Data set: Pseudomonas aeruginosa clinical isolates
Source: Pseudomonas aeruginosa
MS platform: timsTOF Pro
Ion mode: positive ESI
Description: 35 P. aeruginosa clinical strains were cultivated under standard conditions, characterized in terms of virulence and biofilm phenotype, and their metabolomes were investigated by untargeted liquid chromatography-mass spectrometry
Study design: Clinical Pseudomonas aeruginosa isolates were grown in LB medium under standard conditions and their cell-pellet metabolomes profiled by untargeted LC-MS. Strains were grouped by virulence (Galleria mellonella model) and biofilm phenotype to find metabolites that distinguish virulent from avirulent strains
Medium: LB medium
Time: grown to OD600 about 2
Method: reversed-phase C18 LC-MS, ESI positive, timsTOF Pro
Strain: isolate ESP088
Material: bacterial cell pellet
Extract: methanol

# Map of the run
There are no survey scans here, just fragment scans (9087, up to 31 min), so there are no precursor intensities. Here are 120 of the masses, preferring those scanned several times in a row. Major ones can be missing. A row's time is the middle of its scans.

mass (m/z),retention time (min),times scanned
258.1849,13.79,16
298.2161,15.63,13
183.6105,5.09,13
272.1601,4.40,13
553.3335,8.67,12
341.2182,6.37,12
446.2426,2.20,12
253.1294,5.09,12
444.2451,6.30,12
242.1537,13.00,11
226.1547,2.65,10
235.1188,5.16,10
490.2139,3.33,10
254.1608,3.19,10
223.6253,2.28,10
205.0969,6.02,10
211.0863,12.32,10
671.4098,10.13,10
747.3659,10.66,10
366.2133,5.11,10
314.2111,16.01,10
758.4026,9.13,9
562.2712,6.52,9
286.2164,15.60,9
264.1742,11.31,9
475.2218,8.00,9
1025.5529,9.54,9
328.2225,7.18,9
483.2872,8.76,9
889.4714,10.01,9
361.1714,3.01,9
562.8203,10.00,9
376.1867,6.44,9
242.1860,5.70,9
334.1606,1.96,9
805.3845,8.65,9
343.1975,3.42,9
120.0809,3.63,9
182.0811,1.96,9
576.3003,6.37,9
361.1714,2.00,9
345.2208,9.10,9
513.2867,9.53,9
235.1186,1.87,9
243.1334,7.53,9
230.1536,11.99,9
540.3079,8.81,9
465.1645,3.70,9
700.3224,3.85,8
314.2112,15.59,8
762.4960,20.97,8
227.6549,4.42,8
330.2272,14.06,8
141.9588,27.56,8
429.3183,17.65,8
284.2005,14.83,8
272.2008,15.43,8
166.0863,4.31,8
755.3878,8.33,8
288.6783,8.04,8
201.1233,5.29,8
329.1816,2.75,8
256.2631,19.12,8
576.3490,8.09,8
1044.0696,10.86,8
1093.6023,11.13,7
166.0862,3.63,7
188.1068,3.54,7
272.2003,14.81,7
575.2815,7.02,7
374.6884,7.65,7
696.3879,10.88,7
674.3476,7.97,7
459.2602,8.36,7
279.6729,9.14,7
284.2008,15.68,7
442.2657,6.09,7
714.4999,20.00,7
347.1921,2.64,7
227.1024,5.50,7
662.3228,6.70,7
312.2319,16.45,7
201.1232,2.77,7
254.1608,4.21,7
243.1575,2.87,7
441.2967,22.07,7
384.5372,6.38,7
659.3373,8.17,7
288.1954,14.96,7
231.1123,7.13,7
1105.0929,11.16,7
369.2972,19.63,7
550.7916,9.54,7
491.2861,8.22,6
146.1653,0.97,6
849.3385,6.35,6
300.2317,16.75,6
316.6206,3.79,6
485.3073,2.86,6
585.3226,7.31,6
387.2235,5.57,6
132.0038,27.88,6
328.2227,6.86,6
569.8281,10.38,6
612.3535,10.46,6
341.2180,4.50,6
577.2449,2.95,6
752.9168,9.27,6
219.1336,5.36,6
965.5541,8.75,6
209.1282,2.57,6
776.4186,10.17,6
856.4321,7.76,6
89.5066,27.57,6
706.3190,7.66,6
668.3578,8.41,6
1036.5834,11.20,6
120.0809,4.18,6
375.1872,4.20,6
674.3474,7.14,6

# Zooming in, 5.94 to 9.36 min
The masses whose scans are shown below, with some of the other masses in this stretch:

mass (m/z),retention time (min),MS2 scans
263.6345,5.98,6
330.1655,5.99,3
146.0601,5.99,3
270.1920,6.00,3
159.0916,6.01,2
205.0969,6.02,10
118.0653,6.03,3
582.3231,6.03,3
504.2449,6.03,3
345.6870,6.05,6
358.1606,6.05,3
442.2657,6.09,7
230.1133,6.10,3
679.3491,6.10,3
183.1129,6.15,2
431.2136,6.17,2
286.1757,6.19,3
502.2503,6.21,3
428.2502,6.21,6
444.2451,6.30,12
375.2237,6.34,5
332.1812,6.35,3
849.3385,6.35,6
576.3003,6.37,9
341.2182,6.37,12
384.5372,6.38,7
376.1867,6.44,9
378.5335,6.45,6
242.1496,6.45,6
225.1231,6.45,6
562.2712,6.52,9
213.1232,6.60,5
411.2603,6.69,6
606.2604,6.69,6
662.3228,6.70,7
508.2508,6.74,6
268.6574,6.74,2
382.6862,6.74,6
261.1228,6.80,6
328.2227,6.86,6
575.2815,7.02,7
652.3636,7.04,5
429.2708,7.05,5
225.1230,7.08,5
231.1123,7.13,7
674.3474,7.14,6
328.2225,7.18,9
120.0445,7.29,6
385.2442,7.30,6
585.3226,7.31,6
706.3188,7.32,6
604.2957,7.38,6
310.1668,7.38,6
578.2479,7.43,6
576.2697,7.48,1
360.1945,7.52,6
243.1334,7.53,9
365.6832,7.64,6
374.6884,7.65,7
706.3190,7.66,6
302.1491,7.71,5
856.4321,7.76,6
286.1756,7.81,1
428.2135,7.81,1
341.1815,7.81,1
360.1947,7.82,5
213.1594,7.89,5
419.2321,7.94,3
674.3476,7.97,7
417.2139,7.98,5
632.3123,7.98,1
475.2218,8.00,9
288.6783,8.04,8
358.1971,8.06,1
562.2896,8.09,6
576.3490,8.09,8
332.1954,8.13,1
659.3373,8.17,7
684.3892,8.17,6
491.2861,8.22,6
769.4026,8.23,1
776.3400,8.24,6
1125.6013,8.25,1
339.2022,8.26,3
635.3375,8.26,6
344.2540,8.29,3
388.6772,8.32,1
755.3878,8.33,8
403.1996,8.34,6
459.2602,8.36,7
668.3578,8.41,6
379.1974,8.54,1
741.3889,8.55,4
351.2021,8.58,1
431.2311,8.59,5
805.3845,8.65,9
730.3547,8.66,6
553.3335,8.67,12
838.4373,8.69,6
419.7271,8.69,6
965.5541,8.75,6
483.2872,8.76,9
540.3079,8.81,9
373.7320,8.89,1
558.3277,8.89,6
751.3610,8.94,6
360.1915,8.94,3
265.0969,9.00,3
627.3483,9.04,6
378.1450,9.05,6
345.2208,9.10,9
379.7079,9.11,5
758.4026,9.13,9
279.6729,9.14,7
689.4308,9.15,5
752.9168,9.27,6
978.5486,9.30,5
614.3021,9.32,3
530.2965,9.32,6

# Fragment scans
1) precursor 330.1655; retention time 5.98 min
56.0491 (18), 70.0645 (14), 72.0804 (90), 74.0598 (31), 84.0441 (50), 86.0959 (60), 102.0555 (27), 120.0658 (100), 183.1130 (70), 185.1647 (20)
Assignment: Ion formula C14H24N3O6+; adduct and structure open. (p = 1.00).
Assigned peaks:
  185.1647: C10H21N2O+ loss of C4H3NO5
  183.1130: C9H15N2O2+ loss of C5H9NO4
  120.0658: C4H10NO3+
  102.0555: C4H8NO2+
  86.0959: C5H12N+
  84.0441: C4H6NO+
  74.0598: C3H8NO+
  72.0804: C4H10N+
  70.0645: C4H8N+
  56.0491: C3H6N+

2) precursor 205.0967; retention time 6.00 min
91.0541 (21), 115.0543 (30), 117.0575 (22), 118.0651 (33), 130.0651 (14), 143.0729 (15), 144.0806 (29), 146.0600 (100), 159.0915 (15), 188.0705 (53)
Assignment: Neutral formula C11H12N2O2 ([M+H]+); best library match Tryptophan, SMILES NC(Cc1c[nH]c2ccccc12)C(=O)O. Compound class: Organoheterocyclic compounds / Indoles and derivatives.
Assigned peaks:
  188.0705: C11H10NO2+ loss of NH3
  159.0915: C10H11N2+ tryptophan immonium
  146.0600: C9H8NO+ loss of C2H5NO
  144.0806: C10H10N+ loss of CH3NO2
  143.0729: C10H9N+•
  130.0651: C9H8N+ indolylmethyl (quinolinium)
  118.0651: C8H8N+ from *c1c[nH]c2ccccc12
  117.0575: C8H7N+•
  115.0543: C9H7+ loss of C2H6N2O2
  91.0541: C7H7+ loss of C4H6N2O2

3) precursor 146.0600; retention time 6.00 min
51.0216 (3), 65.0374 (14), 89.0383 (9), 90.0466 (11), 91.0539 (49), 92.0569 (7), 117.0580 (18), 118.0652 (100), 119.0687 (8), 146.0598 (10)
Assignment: Ion formula C9H8NO+; adduct and structure open. Possibly formed in the source. (p = 1.00).
Assigned peaks:
  146.0598: C9H8NO+ (precursor)
  118.0652: C8H8N+ loss of CO
  117.0580: C8H7N+•
  91.0539: C7H7+ loss of C2HNO
  90.0466: C7H6+•
  89.0383: C7H5+ loss of C2H3NO

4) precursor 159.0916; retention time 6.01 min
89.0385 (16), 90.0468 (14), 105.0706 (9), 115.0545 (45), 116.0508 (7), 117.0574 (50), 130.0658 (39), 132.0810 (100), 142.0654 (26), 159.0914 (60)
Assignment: Ion C10H11N2+, likely [M+H]+ of C10H10N2; structure open. (p = 0.92). Class: Indoles and derivatives.
Assigned peaks:
  159.0914: C10H11N2+ (precursor)
  142.0654: C10H8N+ loss of NH3
  132.0810: C9H10N+ loss of HCN
  130.0658: C9H8N+ loss of CH3N
  117.0574: C8H7N+•
  115.0545: C9H7+ loss of CH4N2
  105.0706: C8H9+ loss of C2H2N2
  90.0468: C7H6+•
  89.0385: C7H5+ loss of C3H6N2
Chance of each structure for C10H10N2 [M+H]+:
  1,2,3,4-tetrahydropyrrolo[2,3-b]indole, c1ccc2c3c([nH]c2c1)NCC3 0.39
  3-(aziridin-2-yl)-1H-indole, c1ccc2c(C3CN3)c[nH]c2c1 0.10
  2-(1H-indol-3-yl)ethanimine, N=CCc1c[nH]c2ccccc12 0.06
  none of these 0.45

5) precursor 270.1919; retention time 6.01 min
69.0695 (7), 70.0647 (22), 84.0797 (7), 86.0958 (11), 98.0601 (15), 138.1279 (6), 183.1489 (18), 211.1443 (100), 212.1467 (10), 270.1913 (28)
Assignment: Ion C12H24N5O2+, likely [M+H]+ of C12H23N5O2; structure open. (p = 0.97). Class: Carboxylic acids and derivatives.
Assigned peaks:
  270.1913: C12H24N5O2+ (precursor)
  211.1443: C11H19N2O2+ loss of CH5N3
  183.1489: C10H19N2O+ loss of C2H5N3O
  138.1279: C9H16N+ loss of C3H8N4O2
  98.0601: C5H8NO+ loss of C7H16N4O
  86.0958: C5H12N+ loss of C7H12N4O2
  70.0647: C4H8N+
  69.0695: C5H9+
Chance of each structure for C12H23N5O2 [M+H]+:
  cyclo(L-Leu-Arg), CC(C)CC1NC(=O)C(CCCNC(=N)N)NC1=O 0.44
  CCC(C)C1NC(=O)C(CCCNC(=N)N)NC1=O (in silico) 0.07
  none of these 0.49

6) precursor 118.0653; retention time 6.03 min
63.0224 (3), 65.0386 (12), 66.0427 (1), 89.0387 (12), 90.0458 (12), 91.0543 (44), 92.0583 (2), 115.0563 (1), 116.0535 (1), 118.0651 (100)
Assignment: Ion formula C8H8N+; adduct and structure open. Possibly formed in the source. (p = 1.00).
Assigned peaks:
  118.0651: C8H8N+ (precursor)
  91.0543: C7H7+ loss of HCN
  90.0458: C7H6+•
  89.0387: C7H5+ loss of CH3N
  65.0386: C5H5+ loss of C3H3N
  63.0224: C5H3+ loss of C3H5N

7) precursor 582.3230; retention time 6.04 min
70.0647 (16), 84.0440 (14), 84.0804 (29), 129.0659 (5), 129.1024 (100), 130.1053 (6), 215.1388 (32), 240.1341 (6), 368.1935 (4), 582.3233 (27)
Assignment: Ion C26H44N7O8+, likely [M+H]+ of C26H43N7O8; structure open. (p = 0.93).
Assigned peaks:
  582.3233: C26H44N7O8+ (precursor)
  240.1341: C11H18N3O3+
  215.1388: C10H19N2O3+
  129.1024: C6H13N2O+
  129.0659: C5H9N2O2+
  84.0804: C5H10N+
  84.0440: C4H6NO+
  70.0647: C4H8N+
Chance of each structure for C26H43N7O8 [M+H]+:
  CC(C)C(NC(=O)C1CCCN1C(=O)C(CCCCN)NC(=O)C(CCC(N)=O)NC(=O)C1CCC(=O)N1)C(=O)O (in silico) 0.21
  none of these 0.79

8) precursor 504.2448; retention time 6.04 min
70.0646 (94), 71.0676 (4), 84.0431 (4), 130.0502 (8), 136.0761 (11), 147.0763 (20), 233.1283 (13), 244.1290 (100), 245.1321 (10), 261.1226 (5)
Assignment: Ion C24H34N5O7+, likely [M+H]+ of C24H33N5O7; structure open. (p = 0.99). Class: Polypeptides.
Assigned peaks:
  261.1226: C14H17N2O3+
  244.1290: C10H18N3O4+
  233.1283: C13H17N2O2+
  147.0763: C5H11N2O3+
  136.0761: C8H10NO+
  130.0502: C5H8NO3+
  70.0646: C4H8N+
Chance of each structure for C24H33N5O7 [M+H]+:
  NC(=O)CCC(NC(=O)C1CCCN1C(=O)C(Cc1ccc(O)cc1)NC(=O)C1CCCN1)C(=O)O (in silico) 0.23
  none of these 0.77

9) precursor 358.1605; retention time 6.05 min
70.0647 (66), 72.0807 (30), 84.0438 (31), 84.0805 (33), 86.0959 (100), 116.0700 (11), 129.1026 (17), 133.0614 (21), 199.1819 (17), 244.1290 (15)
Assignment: Ion formula C15H24N3O7+; adduct and structure open. Another ion of the same compound would help confirm this. (p = 0.97).
Assigned peaks:
  244.1290: C10H18N3O4+ loss of C5H6O3
  133.0614: C4H9N2O3+
  129.1026: C6H13N2O+
  116.0700: C5H10NO2+
  86.0959: C5H12N+
  84.0805: C5H10N+
  84.0438: C4H6NO+
  72.0807: C4H10N+
  70.0647: C4H8N+

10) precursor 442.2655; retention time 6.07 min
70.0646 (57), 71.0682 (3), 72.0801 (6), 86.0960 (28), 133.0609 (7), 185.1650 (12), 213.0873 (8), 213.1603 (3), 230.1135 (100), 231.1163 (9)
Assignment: Ion C20H36N5O6+, likely [M+H]+ of C20H35N5O6; structure open. (p = 1.00).
Assigned peaks:
  230.1135: C9H16N3O4+
  213.0873: C9H13N2O4+
  185.1650: C10H21N2O+
  133.0609: C4H9N2O3+
  86.0960: C5H12N+
  72.0801: C4H10N+
  70.0646: C4H8N+
Chance of each structure for C20H35N5O6 [M+H]+:
  CC(C)CC(N)C(=O)NC(C(=O)N1CCCC1C(=O)NC(CC(N)=O)C(=O)O)C(C)C (in silico) 0.07
  CCC(C)C(N)C(=O)NC(C(=O)N1CCCC1C(=O)NC(CC(N)=O)C(=O)O)C(C)C (in silico) 0.04
  none of these 0.89

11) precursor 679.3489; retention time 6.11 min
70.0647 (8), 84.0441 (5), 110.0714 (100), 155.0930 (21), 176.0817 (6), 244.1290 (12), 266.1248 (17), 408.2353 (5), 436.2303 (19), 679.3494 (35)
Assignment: Ion C29H47N10O9+, likely [M+H]+ of C29H46N10O9; structure open. (p = 0.93).
Assigned peaks:
  679.3494: C29H47N10O9+ (precursor)
  244.1290: C10H18N3O4+
  176.0817: C9H10N3O+
  155.0930: C6H11N4O+
  110.0714: C5H8N3+
  84.0441: C4H6NO+
  70.0647: C4H8N+
Chance of each structure for C29H46N10O9 [M+H]+:
  CC(C)CC(NC(=O)CNC(=O)C(CCC(N)=O)NC(=O)C(N)Cc1cnc[nH]1)C(=O)N1CCCC1C(=O)NC(CCC(N)=O)C(=O)O 0.23
  CCC(C)C(NC(=O)CNC(=O)C(CCC(N)=O)NC(=O)C(N)Cc1cnc[nH]1)C(=O)N1CCCC1C(=O)NC(CCC(N)=O)C(=O)O (in silico) 0.07
  none of these 0.70

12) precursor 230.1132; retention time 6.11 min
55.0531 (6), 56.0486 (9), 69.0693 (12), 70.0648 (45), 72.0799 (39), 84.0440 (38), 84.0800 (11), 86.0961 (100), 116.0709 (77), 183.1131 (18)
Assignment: Ion formula C9H16N3O4+; adduct and structure open. Possibly formed in the source. (p = 0.99).
Assigned peaks:
  116.0709: C5H10NO2+ loss of C4H6N2O2
  86.0961: C5H12N+ loss of C4H4N2O4
  84.0800: C5H10N+ loss of C4H6N2O4
  84.0440: C4H6NO+ loss of C5H10N2O3
  72.0799: C4H10N+ loss of C5H6N2O4
  70.0648: C4H8N+ loss of C5H8N2O4
  69.0693: C5H9+ loss of C4H7N3O4
  56.0486: C3H6N+ loss of C6H10N2O4

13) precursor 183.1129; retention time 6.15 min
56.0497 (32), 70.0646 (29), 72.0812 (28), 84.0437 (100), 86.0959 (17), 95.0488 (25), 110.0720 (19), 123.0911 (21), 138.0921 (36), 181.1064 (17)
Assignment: Ion formula C9H15N2O2+; adduct and structure open. Possibly formed in the source. (p = 0.99).
Assigned peaks:
  138.0921: C8H12NO+ loss of CH3NO
  123.0911: C7H11N2+ loss of C2H4O2
  95.0488: C6H7O+ loss of C3H8N2O
  86.0959: C5H12N+ loss of C4H3NO2
  84.0437: C4H6NO+ loss of C5H9NO
  72.0812: C4H10N+ loss of C5H5NO2
  70.0646: C4H8N+ loss of C5H7NO2
  56.0497: C3H6N+ loss of C6H9NO2

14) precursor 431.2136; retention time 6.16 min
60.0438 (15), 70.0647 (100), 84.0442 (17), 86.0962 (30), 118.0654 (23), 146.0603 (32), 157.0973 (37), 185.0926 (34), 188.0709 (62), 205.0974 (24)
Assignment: Ion C18H31N4O8+, likely [M+H]+ of C18H30N4O8; structure open. (p = 0.98). Class: Polypeptides.
Assigned peaks:
  205.0974: C11H13N2O2+
  188.0709: C11H10NO2+
  185.0926: C8H13N2O3+
  157.0973: C7H13N2O2+
  146.0603: C9H8NO+
  118.0654: C8H8N+
  86.0962: C5H12N+
  84.0442: C4H6NO+
  70.0647: C4H8N+
  60.0438: C2H6NO+
Chance of each structure for C18H30N4O8 [M+H]+:
  CC(C)C(NC(=O)C(CCC(=O)O)NC(=O)C1CCCN1C(=O)C(N)CO)C(=O)O (in silico) 0.18
  none of these 0.82

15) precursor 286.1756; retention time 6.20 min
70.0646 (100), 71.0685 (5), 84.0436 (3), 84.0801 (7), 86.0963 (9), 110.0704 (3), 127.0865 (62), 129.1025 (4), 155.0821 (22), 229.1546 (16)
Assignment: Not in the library, but it fragments like diprotin A (CCC(C)C(N)C(=O)N1CCCC1C(=O)NC(C(=O)O)C(C)CC) offset by -56.0626 = -C4H8. Ion C13H24N3O4+, neutral C13H23N3O4. The scaffold is a hypothesis.
Assigned peaks:
  229.1546: C11H21N2O3+ loss of C2H3NO
  155.0821: C7H11N2O2+ loss of C6H13NO2
  129.1025: C6H13N2O+ loss of C7H11NO3
  127.0865: C6H11N2O+ loss of C7H13NO3
  86.0963: C5H12N+
  84.0801: C5H10N+
  84.0436: C4H6NO+
  70.0646: C4H8N+

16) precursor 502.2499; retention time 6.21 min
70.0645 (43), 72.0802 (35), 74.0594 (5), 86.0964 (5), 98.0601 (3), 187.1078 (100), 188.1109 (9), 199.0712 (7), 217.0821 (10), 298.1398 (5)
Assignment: Ion C21H36N5O9+, likely [M+H]+ of C21H35N5O9; structure open. (p = 0.98). Class: Polypeptides.
Assigned peaks:
  298.1398: C13H20N3O5+
  217.0821: C8H13N2O5+
  199.0712: C8H11N2O4+
  187.1078: C8H15N2O3+
  86.0964: C5H12N+
  74.0594: C3H8NO+
  72.0802: C4H10N+
  70.0645: C4H8N+

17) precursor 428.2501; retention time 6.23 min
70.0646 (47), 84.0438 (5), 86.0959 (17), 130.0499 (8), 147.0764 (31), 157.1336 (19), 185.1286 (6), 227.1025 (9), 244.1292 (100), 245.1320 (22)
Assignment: Ion C19H34N5O6+, likely [M+H]+ of C19H33N5O6; structure open. (p = 0.99).
Assigned peaks:
  244.1292: C10H18N3O4+ loss of C9H16N2O2
  227.1025: C10H15N2O4+
  185.1286: C9H17N2O2+
  157.1336: C8H17N2O+
  147.0764: C5H11N2O3+
  130.0499: C5H8NO3+
  86.0959: C5H12N+
  84.0438: C4H6NO+
  70.0646: C4H8N+
Chance of each structure for C19H33N5O6 [M+H]+:
  CCC(C)C(NC(=O)C(C)N)C(=O)N1CCCC1C(=O)NC(CCC(N)=O)C(=O)O (in silico) 0.07
  CC(C)CC(NC(=O)C(C)N)C(=O)N1CCCC1C(=O)NC(CCC(N)=O)C(=O)O (in silico) 0.06
  none of these 0.87

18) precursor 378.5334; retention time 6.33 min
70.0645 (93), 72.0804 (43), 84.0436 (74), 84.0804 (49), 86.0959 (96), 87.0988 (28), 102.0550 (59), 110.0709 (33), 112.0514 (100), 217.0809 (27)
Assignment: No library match. No formula scored well. By mass alone: 110.0709 C5H8N3+, 102.0550 C4H8NO2+, 86.0959 C5H12N+, 84.0804 C5H10N+, 72.0804 C4H10N+, 70.0645 C4H8N+.

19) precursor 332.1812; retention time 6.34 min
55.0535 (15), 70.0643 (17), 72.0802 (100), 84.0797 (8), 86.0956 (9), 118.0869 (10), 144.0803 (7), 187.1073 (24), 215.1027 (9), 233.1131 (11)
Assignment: [M+H]+ of C14H25N3O6; a weak lead is Val-Asp-Val, CC(C)C(N)C(=O)NC(CC(=O)O)C(=O)NC(C(=O)O)C(C)C or something close to it. (p = 0.60).
Assigned peaks:
  233.1131: C9H17N2O5+ loss of C5H9NO
  215.1027: C9H15N2O4+ loss of C5H11NO2
  187.1073: C8H15N2O3+ loss of C6H11NO3
  144.0803: C10H10N+
  118.0869: C5H12NO2+
  86.0956: C5H12N+
  72.0802: C4H10N+
  70.0643: C4H8N+
  55.0535: C4H7+

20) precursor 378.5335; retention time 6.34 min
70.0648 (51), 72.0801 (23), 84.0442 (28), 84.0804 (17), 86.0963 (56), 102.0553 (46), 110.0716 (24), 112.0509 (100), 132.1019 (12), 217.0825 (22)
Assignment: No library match. No formula scored well. By mass alone: 132.1019 C6H14NO2+, 102.0553 C4H8NO2+, 86.0963 C5H12N+, 84.0804 C5H10N+, 84.0442 C4H6NO+, 72.0801 C4H10N+, 70.0648 C4H8N+.

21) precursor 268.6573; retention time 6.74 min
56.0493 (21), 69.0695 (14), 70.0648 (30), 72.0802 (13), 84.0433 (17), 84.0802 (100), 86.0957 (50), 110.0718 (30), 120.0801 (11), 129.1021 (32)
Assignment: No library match. No formula scored well. By mass alone: 56.0493 C3H6N+.

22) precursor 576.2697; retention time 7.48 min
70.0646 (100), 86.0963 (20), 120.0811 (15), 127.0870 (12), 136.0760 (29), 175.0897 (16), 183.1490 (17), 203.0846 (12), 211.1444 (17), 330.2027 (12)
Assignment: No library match. No formula scored well. By mass alone: 136.0760 C8H10NO+, 127.0870 C6H11N2O+, 120.0811 C8H10N+, 86.0963 C5H12N+, 70.0646 C4H8N+.

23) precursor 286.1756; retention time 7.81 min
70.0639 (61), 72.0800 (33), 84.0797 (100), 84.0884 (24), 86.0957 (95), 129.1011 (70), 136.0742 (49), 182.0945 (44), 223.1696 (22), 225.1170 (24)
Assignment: Ion formula probably C13H24N3O4+. This spectrum alone may not be enough to confirm it.

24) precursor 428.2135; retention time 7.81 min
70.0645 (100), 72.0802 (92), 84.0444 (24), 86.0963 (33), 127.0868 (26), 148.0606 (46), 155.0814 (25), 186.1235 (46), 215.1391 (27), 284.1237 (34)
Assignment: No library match. Ranked ion formulas (unconfirmed): C18H30N5O7+ 0.19. By mass alone: 127.0868 C6H11N2O+, 86.0963 C5H12N+, 84.0444 C4H6NO+, 72.0802 C4H10N+, 70.0645 C4H8N+.

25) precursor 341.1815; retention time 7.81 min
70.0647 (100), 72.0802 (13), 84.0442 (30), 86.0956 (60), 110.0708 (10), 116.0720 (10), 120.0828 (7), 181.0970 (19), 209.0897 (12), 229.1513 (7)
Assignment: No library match. No formula scored well. By mass alone: 110.0708 C5H8N3+, 84.0442 C4H6NO+, 72.0802 C4H10N+, 70.0647 C4H8N+.

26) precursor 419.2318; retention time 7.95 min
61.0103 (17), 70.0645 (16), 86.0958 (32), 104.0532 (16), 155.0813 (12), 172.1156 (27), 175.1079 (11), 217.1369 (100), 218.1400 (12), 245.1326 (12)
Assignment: Ion C18H35N4O5S+, likely [M+H]+ of C18H34N4O5S; structure open. (p = 0.97). Class: Polypeptides.
Assigned peaks:
  245.1326: C11H21N2O2S+ loss of C7H14N2O3
  217.1369: C10H21N2OS+
  175.1079: C7H15N2O3+
  172.1156: C9H18NS+
  155.0813: C7H11N2O2+
  104.0532: C4H10NS+
  86.0958: C5H12N+
  70.0645: C4H8N+
  61.0103: C2H5S+
Chance of each structure for C18H34N4O5S [M+H]+:
  CSCCC(N)C(=O)NC(CC(C)C)C(=O)NCC(=O)NC(C(=O)O)C(C)C (in silico) 0.07
  CCC(C)C(NC(=O)C(N)CCSC)C(=O)NCC(=O)NC(C(=O)O)C(C)C (in silico) 0.05
  none of these 0.88

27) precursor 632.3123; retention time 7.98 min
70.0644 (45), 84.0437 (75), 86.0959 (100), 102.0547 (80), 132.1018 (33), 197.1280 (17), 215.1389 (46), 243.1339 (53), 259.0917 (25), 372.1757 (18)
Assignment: Ion C27H46N5O12+, likely [M+H]+ of C27H45N5O12; structure open. (p = 0.94).
Assigned peaks:
  372.1757: C16H26N3O7+
  259.0917: C10H15N2O6+
  243.1339: C11H19N2O4+
  215.1389: C10H19N2O3+
  197.1280: C10H17N2O2+
  132.1018: C6H14NO2+
  102.0547: C4H8NO2+
  86.0959: C5H12N+
  84.0437: C4H6NO+
  70.0644: C4H8N+

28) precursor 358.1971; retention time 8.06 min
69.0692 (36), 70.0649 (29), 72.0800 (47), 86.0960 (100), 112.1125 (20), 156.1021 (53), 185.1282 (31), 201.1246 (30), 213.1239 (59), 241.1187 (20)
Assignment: Ion C16H28N3O6+, likely [M+H]+ of C16H27N3O6; structure open. (p = 0.96).
Assigned peaks:
  241.1187: C11H17N2O4+ loss of C5H11NO2
  213.1239: C10H17N2O3+ loss of C6H11NO3
  185.1282: C9H17N2O2+ loss of C7H11NO4
  156.1021: C8H14NO2+
  112.1125: C7H14N+
  86.0960: C5H12N+
  72.0800: C4H10N+
  70.0649: C4H8N+
  69.0692: C5H9+

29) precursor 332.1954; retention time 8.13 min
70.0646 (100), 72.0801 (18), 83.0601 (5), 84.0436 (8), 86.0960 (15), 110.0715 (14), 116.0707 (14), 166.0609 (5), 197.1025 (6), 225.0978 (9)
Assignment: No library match. No formula scored well. By mass alone: 116.0707 C5H10NO2+, 86.0960 C5H12N+, 72.0801 C4H10N+, 70.0646 C4H8N+.

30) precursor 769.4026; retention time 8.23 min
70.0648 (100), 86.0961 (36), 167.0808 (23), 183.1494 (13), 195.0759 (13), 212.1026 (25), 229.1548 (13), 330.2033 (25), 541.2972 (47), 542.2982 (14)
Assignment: Ion C34H57N8O12+, likely [M+H]+ of C34H56N8O12; structure open. (p = 0.76).
Assigned peaks:
  229.1548: C11H21N2O3+
  212.1026: C9H14N3O3+
  195.0759: C9H11N2O3+
  183.1494: C10H19N2O+
  167.0808: C8H11N2O2+
  86.0961: C5H12N+
  70.0648: C4H8N+

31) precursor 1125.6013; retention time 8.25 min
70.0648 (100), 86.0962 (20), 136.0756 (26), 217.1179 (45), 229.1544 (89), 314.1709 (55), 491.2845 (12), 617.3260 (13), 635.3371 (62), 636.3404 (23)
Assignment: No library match. No formula scored well. By mass alone: 136.0756 C8H10NO+, 86.0962 C5H12N+, 70.0648 C4H8N+.

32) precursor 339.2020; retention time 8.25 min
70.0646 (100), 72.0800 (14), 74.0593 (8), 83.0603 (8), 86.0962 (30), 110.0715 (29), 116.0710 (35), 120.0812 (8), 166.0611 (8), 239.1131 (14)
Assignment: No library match. Ranked ion formulas (unconfirmed): C16H27N4O4+ 0.48. By mass alone: 120.0812 C8H10N+, 116.0710 C5H10NO2+, 110.0715 C5H8N3+, 86.0962 C5H12N+, 83.0603 C4H7N2+, 74.0593 C3H8NO+, 72.0800 C4H10N+, 70.0646 C4H8N+.

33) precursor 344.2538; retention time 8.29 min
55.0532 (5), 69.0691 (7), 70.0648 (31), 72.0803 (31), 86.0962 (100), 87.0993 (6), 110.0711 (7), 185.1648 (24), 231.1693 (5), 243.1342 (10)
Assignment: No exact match. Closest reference: H-Leu-Ile-OH, CCC(C)C(NC(=O)C(N)CC(C)C)C(=O)O ([M+H]+ 245.1860), shifted by +99.0684 (+C5H9NO). Ion C17H34N3O4+, neutral C17H33N3O4. The scaffold is a hypothesis.
Assigned peaks:
  185.1648: C10H21N2O+ loss of C7H13NO3
  86.0962: C5H12N+
  72.0803: C4H10N+
  70.0648: C4H8N+
  69.0691: C5H9+

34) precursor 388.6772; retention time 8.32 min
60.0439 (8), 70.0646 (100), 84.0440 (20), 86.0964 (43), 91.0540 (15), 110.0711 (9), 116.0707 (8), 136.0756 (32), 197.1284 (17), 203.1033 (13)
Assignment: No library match. No formula scored well. By mass alone: 116.0707 C5H10NO2+, 110.0711 C5H8N3+, 91.0540 C7H7+, 86.0964 C5H12N+, 84.0440 C4H6NO+, 70.0646 C4H8N+, 60.0439 C2H6NO+.

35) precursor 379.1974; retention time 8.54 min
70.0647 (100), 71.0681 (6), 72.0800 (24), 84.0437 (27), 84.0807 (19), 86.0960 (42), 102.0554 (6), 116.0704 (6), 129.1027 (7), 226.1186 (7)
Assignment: Ion formula probably C18H27N4O5+. This spectrum alone may not be enough to confirm it. (p = 0.56).
Assigned peaks:
  226.1186: C10H16N3O3+ loss of C8H11NO2
  129.1027: C6H13N2O+
  116.0704: C5H10NO2+
  102.0554: C4H8NO2+
  86.0960: C5H12N+
  84.0807: C5H10N+
  84.0437: C4H6NO+
  72.0800: C4H10N+
  70.0647: C4H8N+
Chance of each structure for C18H26N4O5 [M+H]+:
  Asn-Val-Phe, CC(C)C(NC(=O)C(N)CC(N)=O)C(=O)NC(Cc1ccccc1)C(=O)O 0.17
  none of these 0.83

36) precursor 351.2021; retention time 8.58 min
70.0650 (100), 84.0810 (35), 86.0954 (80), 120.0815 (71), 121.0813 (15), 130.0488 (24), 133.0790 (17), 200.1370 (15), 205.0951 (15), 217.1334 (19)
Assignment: Ion formula probably C17H27N4O4+. (p = 0.81).
Assigned peaks:
  217.1334: C13H17N2O+ loss of C4H10N2O3
  120.0815: C8H10N+
  84.0810: C5H10N+
  70.0650: C4H8N+

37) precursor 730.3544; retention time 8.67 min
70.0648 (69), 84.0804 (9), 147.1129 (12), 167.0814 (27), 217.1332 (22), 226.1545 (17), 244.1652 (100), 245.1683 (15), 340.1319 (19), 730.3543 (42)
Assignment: Ion C35H52N7O8S+, likely [M+H]+ of C35H51N7O8S; structure open. (p = 0.99). Class: Carboxylic acids and derivatives.
Assigned peaks:
  730.3543: C35H52N7O8S+ (precursor)
  244.1652: C11H22N3O3+
  226.1545: C11H20N3O2+
  217.1332: C13H17N2O+
  167.0814: C8H11N2O2+
  147.1129: C6H15N2O2+
  84.0804: C5H10N+
  70.0648: C4H8N+

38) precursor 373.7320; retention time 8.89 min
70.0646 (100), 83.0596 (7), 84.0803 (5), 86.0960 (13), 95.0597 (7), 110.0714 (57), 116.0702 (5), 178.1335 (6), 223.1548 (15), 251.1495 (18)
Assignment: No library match. No formula scored well. By mass alone: 116.0702 C5H10NO2+, 110.0714 C5H8N3+, 95.0597 C5H7N2+, 86.0960 C5H12N+, 83.0596 C4H7N2+, 70.0646 C4H8N+.

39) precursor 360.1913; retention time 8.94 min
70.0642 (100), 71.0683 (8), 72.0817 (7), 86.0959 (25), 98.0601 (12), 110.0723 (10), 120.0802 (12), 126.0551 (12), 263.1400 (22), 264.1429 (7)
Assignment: Ion formula C19H26N3O4+; adduct and structure open. Possibly formed in the source. (p = 0.94).
Assigned peaks:
  263.1400: C14H19N2O3+ loss of C5H7NO
  126.0551: C6H8NO2+
  120.0802: C8H10N+
  98.0601: C5H8NO+
  86.0959: C5H12N+
  72.0817: C4H10N+
  70.0642: C4H8N+

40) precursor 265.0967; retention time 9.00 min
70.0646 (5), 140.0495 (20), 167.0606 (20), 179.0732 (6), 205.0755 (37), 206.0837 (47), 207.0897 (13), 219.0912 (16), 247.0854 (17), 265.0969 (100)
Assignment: [M+H]+ of C16H12N2O2, probably Perlolyrine, OCc1ccc(-c2nccc3c2[nH]c2ccccc23)o1. (p = 0.75).
Assigned peaks:
  265.0969: C16H13N2O2+ (precursor)
  219.0912: C15H11N2+ loss of CH2O2
  206.0837: C14H10N2+•
  205.0755: C14H9N2+ loss of C2H4O2
  179.0732: C13H9N+•
  167.0606: C11H7N2+ from *c1nccc2c1[nH]c1ccccc12
  140.0495: C10H6N+ loss of C6H7NO2
Chance of each structure for C16H12N2O2 [M+H]+:
  Perlolyrine, OCc1ccc(-c2nccc3c2[nH]c2ccccc23)o1 0.75
  [2-(9H-pyrido[3,4-b]indol-1-yl)furan-3-yl]methanol, OCc1ccoc1-c1nccc2c1[nH]c1ccccc12 0.03
  none of these 0.22

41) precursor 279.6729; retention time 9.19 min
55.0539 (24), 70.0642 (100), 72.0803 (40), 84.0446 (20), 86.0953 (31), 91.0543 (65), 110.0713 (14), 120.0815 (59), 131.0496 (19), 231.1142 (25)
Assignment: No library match. No formula scored well. By mass alone: 72.0803 C4H10N+, 55.0539 C4H7+.

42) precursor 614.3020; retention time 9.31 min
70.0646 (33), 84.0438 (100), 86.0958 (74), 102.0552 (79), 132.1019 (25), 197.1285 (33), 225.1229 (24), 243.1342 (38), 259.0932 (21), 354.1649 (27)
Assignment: Ion C27H44N5O11+, likely [M+H]+ of C27H43N5O11; structure open. (p = 0.94). Class: Polypeptides.
Assigned peaks:
  354.1649: C16H24N3O6+
  259.0932: C10H15N2O6+
  243.1342: C11H19N2O4+
  225.1229: C11H17N2O3+
  197.1285: C10H17N2O2+
  132.1019: C6H14NO2+
  102.0552: C4H8NO2+
  86.0958: C5H12N+
  84.0438: C4H6NO+
  70.0646: C4H8N+
Chance of each structure for C27H43N5O11 [M+H]+:
  CC(C)CC(NC(=O)C(CCC(=O)O)NC(=O)C(CCC(=O)O)NC(=O)C(CC(C)C)NC(=O)C1CCC(=O)N1)C(=O)O (in silico) 0.11
  CCC(C)C(NC(=O)C(CCC(=O)O)NC(=O)C(CCC(=O)O)NC(=O)C(NC(=O)C1CCC(=O)N1)C(C)CC)C(=O)O (in silico) 0.05
  none of these 0.84

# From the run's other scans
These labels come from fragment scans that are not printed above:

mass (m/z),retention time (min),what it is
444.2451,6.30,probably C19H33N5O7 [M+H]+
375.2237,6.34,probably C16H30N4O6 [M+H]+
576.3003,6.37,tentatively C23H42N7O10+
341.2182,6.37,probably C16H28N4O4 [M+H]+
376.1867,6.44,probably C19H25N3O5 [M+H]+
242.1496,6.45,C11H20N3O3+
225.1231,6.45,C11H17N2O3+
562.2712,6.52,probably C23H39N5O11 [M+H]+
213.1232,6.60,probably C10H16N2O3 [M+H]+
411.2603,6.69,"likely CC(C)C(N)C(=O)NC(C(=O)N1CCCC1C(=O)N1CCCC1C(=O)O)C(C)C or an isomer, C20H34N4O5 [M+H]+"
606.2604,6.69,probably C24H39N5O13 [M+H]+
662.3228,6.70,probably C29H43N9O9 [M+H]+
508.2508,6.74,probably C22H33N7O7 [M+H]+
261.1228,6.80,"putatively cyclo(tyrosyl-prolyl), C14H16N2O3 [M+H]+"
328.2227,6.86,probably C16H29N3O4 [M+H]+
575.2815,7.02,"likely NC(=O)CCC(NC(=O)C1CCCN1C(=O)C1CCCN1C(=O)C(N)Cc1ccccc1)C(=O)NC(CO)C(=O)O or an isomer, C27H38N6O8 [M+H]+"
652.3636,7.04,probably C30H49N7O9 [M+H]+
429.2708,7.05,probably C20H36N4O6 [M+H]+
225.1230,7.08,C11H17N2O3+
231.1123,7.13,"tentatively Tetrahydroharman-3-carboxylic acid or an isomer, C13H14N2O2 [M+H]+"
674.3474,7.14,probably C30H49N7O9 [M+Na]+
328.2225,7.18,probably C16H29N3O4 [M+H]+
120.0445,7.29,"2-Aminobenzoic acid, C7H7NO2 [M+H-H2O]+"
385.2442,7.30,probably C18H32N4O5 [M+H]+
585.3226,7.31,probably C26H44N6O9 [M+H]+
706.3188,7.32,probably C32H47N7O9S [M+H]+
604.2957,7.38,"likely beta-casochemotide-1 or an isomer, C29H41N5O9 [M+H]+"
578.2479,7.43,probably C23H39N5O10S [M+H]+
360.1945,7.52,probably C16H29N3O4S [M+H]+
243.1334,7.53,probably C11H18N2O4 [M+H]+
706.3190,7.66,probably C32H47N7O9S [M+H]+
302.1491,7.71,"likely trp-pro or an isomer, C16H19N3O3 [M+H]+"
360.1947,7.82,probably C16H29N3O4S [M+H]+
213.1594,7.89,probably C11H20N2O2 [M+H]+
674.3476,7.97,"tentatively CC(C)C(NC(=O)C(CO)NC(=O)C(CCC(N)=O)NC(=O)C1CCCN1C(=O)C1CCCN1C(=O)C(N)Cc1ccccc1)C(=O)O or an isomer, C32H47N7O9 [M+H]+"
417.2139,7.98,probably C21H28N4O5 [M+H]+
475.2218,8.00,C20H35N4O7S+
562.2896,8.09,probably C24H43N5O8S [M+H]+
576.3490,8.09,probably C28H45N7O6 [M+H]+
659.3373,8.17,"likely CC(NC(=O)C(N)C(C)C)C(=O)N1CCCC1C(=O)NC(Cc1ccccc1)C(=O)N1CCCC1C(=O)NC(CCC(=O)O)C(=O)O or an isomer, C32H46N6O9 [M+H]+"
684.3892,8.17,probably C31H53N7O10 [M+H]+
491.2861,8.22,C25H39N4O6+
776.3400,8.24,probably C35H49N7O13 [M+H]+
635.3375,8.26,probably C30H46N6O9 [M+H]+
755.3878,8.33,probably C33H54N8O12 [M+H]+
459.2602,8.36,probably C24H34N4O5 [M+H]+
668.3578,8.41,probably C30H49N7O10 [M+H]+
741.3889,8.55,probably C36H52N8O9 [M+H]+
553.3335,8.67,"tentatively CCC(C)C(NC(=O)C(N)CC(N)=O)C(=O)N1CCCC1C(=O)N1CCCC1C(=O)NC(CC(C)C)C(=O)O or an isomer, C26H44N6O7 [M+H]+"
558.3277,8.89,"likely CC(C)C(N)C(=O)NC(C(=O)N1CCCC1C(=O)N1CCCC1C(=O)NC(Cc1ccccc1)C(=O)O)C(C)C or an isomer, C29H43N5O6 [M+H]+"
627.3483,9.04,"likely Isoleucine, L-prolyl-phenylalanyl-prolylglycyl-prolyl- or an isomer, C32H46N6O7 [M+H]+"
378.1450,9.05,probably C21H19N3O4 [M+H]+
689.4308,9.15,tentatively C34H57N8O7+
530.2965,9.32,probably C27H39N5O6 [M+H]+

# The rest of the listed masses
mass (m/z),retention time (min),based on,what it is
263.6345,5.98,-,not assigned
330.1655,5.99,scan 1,C14H24N3O6+
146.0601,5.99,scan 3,C9H8NO+
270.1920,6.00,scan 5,probably C12H23N5O2 [M+H]+
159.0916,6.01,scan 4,probably C10H10N2 [M+H]+
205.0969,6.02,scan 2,"putatively Tryptophan, C11H12N2O2 [M+H]+"
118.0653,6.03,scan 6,C8H8N+
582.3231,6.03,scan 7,probably C26H43N7O8 [M+H]+
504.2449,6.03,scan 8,probably C24H33N5O7 [M+H]+
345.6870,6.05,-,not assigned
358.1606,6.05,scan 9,probably C15H24N3O7+
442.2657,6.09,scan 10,probably C20H35N5O6 [M+H]+
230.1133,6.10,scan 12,C9H16N3O4+
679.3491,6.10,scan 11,probably C29H46N10O9 [M+H]+
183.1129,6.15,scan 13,C9H15N2O2+
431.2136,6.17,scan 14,probably C18H30N4O8 [M+H]+
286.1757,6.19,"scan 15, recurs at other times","C13H24N3O4+ (perhaps background, or a peak's tail)"
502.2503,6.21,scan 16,probably C21H35N5O9 [M+H]+
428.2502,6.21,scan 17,probably C19H33N5O6 [M+H]+
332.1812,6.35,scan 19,"tentatively Val-Asp-Val or an isomer, C14H25N3O6 [M+H]+"
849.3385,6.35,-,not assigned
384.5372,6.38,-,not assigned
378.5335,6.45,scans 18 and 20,not assigned
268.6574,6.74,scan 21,not assigned
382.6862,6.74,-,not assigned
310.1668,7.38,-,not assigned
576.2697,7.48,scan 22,not assigned
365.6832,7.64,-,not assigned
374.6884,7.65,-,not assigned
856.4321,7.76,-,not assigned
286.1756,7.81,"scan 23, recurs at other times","tentatively C13H24N3O4+ (perhaps background, or a peak's tail)"
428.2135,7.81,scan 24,not assigned
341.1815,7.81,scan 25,not assigned
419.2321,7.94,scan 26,probably C18H34N4O5S [M+H]+
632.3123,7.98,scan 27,probably C27H45N5O12 [M+H]+
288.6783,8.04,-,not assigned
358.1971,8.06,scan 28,probably C16H27N3O6 [M+H]+
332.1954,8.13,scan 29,not assigned
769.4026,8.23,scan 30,probably C34H56N8O12 [M+H]+
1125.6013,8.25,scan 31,not assigned
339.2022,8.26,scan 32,not assigned
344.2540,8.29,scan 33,probably C17H33N3O4 [M+H]+
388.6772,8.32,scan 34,not assigned
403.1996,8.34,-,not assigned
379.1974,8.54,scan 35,tentatively C18H27N4O5+
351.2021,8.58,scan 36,tentatively C17H27N4O4+
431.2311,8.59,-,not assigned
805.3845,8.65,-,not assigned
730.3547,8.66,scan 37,probably C35H51N7O8S [M+H]+
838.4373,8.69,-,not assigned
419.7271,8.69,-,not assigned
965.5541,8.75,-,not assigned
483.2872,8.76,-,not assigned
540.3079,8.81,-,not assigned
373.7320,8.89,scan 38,not assigned
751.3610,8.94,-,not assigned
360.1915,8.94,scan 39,C19H26N3O4+
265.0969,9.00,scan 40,"likely Perlolyrine, C16H12N2O2 [M+H]+"
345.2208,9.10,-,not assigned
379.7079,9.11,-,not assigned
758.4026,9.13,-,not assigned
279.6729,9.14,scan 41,not assigned
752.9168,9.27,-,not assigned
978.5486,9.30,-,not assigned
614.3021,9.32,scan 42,probably C27H43N5O11 [M+H]+